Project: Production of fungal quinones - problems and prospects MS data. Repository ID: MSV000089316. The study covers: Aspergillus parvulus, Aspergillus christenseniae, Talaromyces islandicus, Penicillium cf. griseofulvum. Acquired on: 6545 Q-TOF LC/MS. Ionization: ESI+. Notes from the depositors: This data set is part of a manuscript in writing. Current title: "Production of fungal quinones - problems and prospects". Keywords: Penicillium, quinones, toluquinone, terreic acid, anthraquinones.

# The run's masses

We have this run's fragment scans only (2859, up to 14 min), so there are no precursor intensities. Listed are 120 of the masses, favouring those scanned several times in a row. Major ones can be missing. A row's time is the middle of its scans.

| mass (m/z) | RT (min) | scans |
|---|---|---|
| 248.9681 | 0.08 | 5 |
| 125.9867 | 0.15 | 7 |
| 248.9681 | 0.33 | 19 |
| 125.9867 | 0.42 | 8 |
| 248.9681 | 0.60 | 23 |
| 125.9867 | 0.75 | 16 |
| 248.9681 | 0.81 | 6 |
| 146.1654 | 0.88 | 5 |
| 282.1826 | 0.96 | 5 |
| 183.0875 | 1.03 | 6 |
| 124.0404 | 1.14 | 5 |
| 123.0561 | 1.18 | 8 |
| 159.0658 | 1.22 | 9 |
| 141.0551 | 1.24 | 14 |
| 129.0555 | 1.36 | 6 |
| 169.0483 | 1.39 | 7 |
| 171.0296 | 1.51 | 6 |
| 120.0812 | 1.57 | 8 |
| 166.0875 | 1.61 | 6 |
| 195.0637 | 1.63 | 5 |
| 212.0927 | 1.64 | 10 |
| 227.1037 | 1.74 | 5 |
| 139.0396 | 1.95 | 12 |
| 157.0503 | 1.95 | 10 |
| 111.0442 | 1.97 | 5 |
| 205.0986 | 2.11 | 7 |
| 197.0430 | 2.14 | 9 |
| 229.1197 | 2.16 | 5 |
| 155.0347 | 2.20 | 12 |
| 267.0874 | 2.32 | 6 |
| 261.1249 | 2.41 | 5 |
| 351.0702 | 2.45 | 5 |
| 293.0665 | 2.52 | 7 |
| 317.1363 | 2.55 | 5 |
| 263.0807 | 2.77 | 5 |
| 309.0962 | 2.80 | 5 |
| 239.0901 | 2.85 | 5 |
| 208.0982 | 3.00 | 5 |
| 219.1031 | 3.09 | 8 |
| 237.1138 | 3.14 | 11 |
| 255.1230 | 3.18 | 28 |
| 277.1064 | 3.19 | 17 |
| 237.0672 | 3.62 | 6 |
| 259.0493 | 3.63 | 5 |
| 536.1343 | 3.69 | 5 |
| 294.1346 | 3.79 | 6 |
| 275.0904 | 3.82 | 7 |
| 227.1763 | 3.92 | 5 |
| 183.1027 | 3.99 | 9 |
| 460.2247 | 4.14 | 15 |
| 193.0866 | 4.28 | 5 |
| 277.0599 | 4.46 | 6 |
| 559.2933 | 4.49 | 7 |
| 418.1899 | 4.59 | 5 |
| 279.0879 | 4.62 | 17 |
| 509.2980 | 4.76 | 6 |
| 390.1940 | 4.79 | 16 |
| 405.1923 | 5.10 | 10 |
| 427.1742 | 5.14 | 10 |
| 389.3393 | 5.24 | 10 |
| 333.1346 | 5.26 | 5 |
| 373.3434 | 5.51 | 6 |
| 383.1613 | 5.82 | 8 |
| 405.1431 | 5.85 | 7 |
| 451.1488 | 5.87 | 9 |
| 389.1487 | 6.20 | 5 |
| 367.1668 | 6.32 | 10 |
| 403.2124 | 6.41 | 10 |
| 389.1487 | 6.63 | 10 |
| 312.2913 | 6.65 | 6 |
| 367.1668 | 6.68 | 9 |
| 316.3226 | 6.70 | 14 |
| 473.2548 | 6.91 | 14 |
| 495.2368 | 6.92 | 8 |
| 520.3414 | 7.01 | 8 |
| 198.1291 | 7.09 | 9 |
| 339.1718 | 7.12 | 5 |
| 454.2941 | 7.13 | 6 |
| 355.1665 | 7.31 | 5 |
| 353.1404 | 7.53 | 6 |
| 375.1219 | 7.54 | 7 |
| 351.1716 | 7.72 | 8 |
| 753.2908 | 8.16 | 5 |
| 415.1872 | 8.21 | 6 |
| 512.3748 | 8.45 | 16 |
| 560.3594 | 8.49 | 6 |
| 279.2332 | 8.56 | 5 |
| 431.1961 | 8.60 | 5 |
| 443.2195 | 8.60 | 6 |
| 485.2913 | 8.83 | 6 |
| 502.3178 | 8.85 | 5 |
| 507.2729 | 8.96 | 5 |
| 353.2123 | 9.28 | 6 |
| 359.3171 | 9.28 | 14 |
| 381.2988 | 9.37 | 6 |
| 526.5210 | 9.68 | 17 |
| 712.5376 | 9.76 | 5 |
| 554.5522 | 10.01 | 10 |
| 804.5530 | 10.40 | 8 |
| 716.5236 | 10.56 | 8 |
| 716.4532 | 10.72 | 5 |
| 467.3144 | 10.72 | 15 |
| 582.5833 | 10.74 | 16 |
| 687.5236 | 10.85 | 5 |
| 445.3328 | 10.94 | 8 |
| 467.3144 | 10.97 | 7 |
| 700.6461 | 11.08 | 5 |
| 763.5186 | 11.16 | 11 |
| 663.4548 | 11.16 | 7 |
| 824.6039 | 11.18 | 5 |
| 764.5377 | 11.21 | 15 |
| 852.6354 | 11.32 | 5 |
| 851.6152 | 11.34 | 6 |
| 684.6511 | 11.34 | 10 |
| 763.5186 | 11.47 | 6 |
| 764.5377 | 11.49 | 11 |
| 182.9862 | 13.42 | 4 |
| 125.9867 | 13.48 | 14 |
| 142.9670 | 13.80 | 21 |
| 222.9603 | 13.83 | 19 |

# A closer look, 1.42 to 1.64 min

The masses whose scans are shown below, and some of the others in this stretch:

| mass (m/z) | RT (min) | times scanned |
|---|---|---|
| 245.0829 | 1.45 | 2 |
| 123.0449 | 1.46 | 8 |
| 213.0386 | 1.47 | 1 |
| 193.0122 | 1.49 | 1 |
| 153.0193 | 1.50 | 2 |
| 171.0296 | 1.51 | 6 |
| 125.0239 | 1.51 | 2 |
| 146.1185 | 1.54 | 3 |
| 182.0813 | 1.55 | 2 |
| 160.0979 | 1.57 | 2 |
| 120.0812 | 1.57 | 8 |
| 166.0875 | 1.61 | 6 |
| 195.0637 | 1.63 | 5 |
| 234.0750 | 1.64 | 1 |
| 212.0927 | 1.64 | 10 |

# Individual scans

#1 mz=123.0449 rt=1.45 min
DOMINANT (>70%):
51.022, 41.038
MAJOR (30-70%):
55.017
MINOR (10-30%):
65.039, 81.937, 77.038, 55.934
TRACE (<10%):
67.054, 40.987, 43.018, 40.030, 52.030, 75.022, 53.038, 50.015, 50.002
Ion C7H7O2+, likely [M+H]+ of C7H6O2; structure open.
Structure candidates for C7H6O2 [M+H]+, most likely first:
  4-hydroxybenzaldehyde, O=Cc1ccc(O)cc1, p=9%
  5-ethenylpyran-2-one, C=Cc1ccc(=O)oc1, p=6%
  C=Cc1ccoc(=O)c1 (in silico), p=4%
  3-(2-Furanyl)-2-propenal, O=CC=Cc1ccco1, p=3%
  other, p=78%
Peak formulas, by exact mass:
  77.038 C6H5+ (CH2O2 lost)
  67.054 C5H7+ (C2O2 lost)
  65.039 C5H5+ (C2H2O2 lost)
  55.017 C3H3O+ (C4H4O lost)
  51.022 C4H3+ (C3H4O2 lost)
  41.038 C3H5+ (C4H2O2 lost)

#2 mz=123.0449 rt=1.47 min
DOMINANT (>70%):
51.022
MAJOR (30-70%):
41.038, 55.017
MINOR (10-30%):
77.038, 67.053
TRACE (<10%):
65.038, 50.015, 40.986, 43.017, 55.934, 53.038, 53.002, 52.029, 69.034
Ion C7H7O2+, likely [M+H]+ of C7H6O2; structure open.
Structure candidates for C7H6O2 [M+H]+, most likely first:
  4-hydroxybenzaldehyde, O=Cc1ccc(O)cc1, p=9%
  5-ethenylpyran-2-one, C=Cc1ccc(=O)oc1, p=6%
  C=Cc1ccoc(=O)c1 (in silico), p=4%
  3-(2-Furanyl)-2-propenal, O=CC=Cc1ccco1, p=3%
  other, p=78%
Peak formulas, by exact mass:
  77.038 C6H5+ (CH2O2 lost)
  67.053 C5H7+ (C2O2 lost)
  65.038 C5H5+ (C2H2O2 lost)
  55.017 C3H3O+ (C4H4O lost)
  51.022 C4H3+ (C3H4O2 lost)
  43.017 C2H3O+ (C5H4O lost)
  41.038 C3H5+ (C4H2O2 lost)

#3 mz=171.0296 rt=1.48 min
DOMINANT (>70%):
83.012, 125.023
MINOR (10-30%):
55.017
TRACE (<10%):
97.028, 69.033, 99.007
The ion is C7H7O5+.
Peak formulas, by exact mass:
  125.023 C6H5O3+ (CH2O2 lost)
  97.028 C5H5O2+ (C2H2O3 lost)
  83.012 C4H3O2+ (C3H4O3 lost)
  55.017 C3H3O+

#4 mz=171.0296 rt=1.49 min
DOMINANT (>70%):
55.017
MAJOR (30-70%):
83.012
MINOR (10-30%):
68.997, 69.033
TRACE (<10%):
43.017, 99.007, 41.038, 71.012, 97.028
The ion is C7H7O5+.
Peak formulas, by exact mass:
  99.007 C4H3O3+ (C3H4O2 lost)
  83.012 C4H3O2+ (C3H4O3 lost)
  71.012 C3H3O2+
  69.033 C4H5O+
  68.997 C3HO2+
  55.017 C3H3O+
  43.017 C2H3O+
  41.038 C3H5+

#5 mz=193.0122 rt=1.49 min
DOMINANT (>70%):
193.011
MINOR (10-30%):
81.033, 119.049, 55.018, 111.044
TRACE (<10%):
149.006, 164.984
Ion formula probably C7H6NaO5+. This ion alone may not settle the call.

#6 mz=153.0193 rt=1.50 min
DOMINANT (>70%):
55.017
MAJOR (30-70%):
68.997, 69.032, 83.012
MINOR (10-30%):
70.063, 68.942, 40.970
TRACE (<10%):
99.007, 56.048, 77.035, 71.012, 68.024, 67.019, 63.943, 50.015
Fragments with one fitting formula: 71.012 C3H3O2+, 55.017 C3H3O+.

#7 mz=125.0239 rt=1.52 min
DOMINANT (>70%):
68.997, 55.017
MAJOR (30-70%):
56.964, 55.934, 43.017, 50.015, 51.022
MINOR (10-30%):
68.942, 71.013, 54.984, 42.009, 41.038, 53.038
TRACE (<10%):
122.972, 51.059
Ion C6H5O3+, likely [M+H]+ of C6H4O3; structure open.
Peak formulas, by exact mass:
  71.013 C3H3O2+ (C3H2O lost)
  68.997 C3HO2+ (C3H4O lost)
  55.017 C3H3O+ (C3H2O2 lost)
  53.038 C4H5+ (C2O3 lost)
  51.022 C4H3+ (C2H2O3 lost)
  50.015 C4H2+•
  43.017 C2H3O+ (C4H2O2 lost)
  41.038 C3H5+ (C3O3 lost)

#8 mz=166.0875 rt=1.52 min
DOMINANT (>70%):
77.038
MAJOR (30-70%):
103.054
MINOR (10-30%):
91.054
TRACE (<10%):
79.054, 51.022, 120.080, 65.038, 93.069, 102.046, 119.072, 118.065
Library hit: Phenylalanine; C9H11NO2; [M+H]+; NC(Cc1ccccc1)C(=O)O. Isomers are not excluded.
Peak formulas, by exact mass:
  120.080 C8H10N+ phenylalanine immonium
  118.065 C8H8N+ (CH4O2 lost)
  103.054 C8H7+ (CH5NO2 lost)
  93.069 C7H9+ (*Cc1ccccc1)
  91.054 C7H7+ benzyl/tropylium
  79.054 C6H7+ (*c1ccccc1)
  77.038 C6H5+ phenyl
  65.038 C5H5+
  51.022 C4H3+

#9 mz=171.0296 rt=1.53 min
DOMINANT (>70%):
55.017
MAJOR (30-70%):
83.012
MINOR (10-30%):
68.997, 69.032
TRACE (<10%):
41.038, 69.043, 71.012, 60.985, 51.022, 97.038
The ion is C7H7O5+.
Peak formulas, by exact mass:
  83.012 C4H3O2+ (C3H4O3 lost)
  71.012 C3H3O2+
  69.032 C4H5O+
  68.997 C3HO2+
  55.017 C3H3O+
  41.038 C3H5+

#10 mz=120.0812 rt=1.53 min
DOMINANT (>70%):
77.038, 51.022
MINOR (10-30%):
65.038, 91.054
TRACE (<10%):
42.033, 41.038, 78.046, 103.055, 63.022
The ion is C8H10N+. Class: Benzene and substituted derivatives.
Peak formulas, by exact mass:
  91.054 C7H7+ (CH3N lost)
  77.038 C6H5+ (C2H5N lost)
  65.038 C5H5+ (C3H5N lost)
  51.022 C4H3+ (C4H7N lost)
  42.033 C2H4N+ (C6H6 lost)

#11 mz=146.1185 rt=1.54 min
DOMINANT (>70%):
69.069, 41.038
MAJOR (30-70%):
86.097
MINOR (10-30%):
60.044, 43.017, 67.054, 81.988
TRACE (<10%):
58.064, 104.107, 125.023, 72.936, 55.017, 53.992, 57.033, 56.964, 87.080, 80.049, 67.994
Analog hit: beta-Homovaline | CC(C)C(N)CC(=O)O | [M+H]+ | delta +14.0157 | +CH2. Formula C7H15NO2, [M+H]+. The scaffold is a hypothesis.
Peak formulas, by exact mass:
  87.080 C5H11O+ (C2H5NO lost)
  86.097 C5H12N+ (C2H4O2 lost)
  69.069 C5H9+ (C2H7NO2 lost)
  67.054 C5H7+
  58.064 C3H8N+ (C4H8O2 lost)
  57.033 C3H5O+ (C4H11NO lost)
  55.017 C3H3O+
  43.017 C2H3O+
  41.038 C3H5+

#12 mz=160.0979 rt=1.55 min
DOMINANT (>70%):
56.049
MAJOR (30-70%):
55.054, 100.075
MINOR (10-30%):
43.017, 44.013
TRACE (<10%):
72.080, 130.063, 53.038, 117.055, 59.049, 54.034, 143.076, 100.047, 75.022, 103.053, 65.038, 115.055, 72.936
Likely C2:0 N-Acyl 5-aminovaleric acid, CC(=O)NCCCCC(=O)O (C7H13NO3, [M+H]+). Class: Fatty Acyls.
Structure candidates for C7H13NO3 [M+H]+, most likely first:
  C2:0 N-Acyl 5-aminovaleric acid, CC(=O)NCCCCC(=O)O, p=75%
  other, p=25%
Peak formulas, by exact mass:
  117.055 C5H9O3+ (C2H5N lost)
  100.075 C5H10NO+ (*CCCNC(C)=O)
  72.080 C4H10N+ (C3H4O3 lost)
  59.049 C3H7O+
  56.049 C3H6N+
  55.054 C4H7+
  54.034 C3H4N+
  53.038 C4H5+
  44.013 CH2NO+
  43.017 C2H3O+

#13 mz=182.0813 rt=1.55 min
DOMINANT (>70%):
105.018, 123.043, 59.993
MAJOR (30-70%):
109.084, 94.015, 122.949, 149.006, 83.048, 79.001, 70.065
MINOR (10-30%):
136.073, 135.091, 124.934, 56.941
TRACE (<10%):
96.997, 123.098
Appears at about the same time as scan 12, and together they fit one molecule, C7H13NO3, as [M+H]+ there and [M+Na]+ here. Going by this scan only: Losses from the precursor: CH2O2 to 136.073. Fragments with one fitting formula: 70.065 C4H8N+.

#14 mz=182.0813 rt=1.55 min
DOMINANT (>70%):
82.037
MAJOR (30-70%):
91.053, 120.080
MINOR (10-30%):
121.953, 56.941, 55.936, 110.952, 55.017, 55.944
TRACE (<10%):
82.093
Comes out with scan 12, and the two masses fit one molecule, C7H13NO3, as [M+H]+ there and [M+Na]+ here. From this scan alone: Fragments with one fitting formula: 120.080 C8H10N+, 55.017 C3H3O+.

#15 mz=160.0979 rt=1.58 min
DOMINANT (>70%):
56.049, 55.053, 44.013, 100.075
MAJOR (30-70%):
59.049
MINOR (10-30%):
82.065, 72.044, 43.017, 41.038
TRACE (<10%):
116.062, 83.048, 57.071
Likely C2:0 N-Acyl 5-aminovaleric acid, CC(=O)NCCCCC(=O)O (C7H13NO3, [M+H]+). Class: Fatty Acyls.
Structure candidates for C7H13NO3 [M+H]+, most likely first:
  C2:0 N-Acyl 5-aminovaleric acid, CC(=O)NCCCCC(=O)O, p=77%
  other, p=23%
Peak formulas, by exact mass:
  100.075 C5H10NO+ (*CCCNC(C)=O)
  82.065 C5H8N+ (C2H6O3 lost)
  72.044 C3H6NO+ (C4H8O2 lost)
  59.049 C3H7O+
  56.049 C3H6N+
  55.053 C4H7+
  44.013 CH2NO+
  43.017 C2H3O+
  41.038 C3H5+

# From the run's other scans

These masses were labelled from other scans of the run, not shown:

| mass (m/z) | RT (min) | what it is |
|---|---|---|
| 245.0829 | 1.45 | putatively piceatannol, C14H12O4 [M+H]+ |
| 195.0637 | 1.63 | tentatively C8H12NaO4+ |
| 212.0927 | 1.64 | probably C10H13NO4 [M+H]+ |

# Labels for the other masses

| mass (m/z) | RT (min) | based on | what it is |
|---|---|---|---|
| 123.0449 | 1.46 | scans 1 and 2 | probably C7H6O2 [M+H]+ |
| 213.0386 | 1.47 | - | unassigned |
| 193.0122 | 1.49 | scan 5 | tentatively C7H6NaO5+ |
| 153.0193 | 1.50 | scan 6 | unassigned |
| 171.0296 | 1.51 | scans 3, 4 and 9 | C7H7O5+ |
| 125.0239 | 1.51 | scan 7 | probably C6H4O3 [M+H]+ |
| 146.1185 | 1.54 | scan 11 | probably C7H15NO2 [M+H]+ |
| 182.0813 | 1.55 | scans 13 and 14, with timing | probably [M+Na]+ of the molecule that gives 160.0979 (likely C2:0 N-Acyl 5-aminovaleric acid) |
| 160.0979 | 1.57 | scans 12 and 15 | likely C2:0 N-Acyl 5-aminovaleric acid, C7H13NO3 [M+H]+ |
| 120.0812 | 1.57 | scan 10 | C8H10N+ |
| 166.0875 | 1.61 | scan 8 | putatively Phenylalanine, C9H11NO2 [M+H]+ |
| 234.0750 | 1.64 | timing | probably [M+Na]+ of the molecule that gives 212.0927 (C10H13NO4) |

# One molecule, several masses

- At 1.57 min, 2 masses probably come from one molecule, likely C2:0 N-Acyl 5-aminovaleric acid (C7H13NO3): 160.0979 [M+H]+ and 182.0813 [M+Na]+.
- At 1.64 min, 2 masses probably come from one molecule, C10H13NO4: 212.0927 [M+H]+ and 234.0750 [M+Na]+.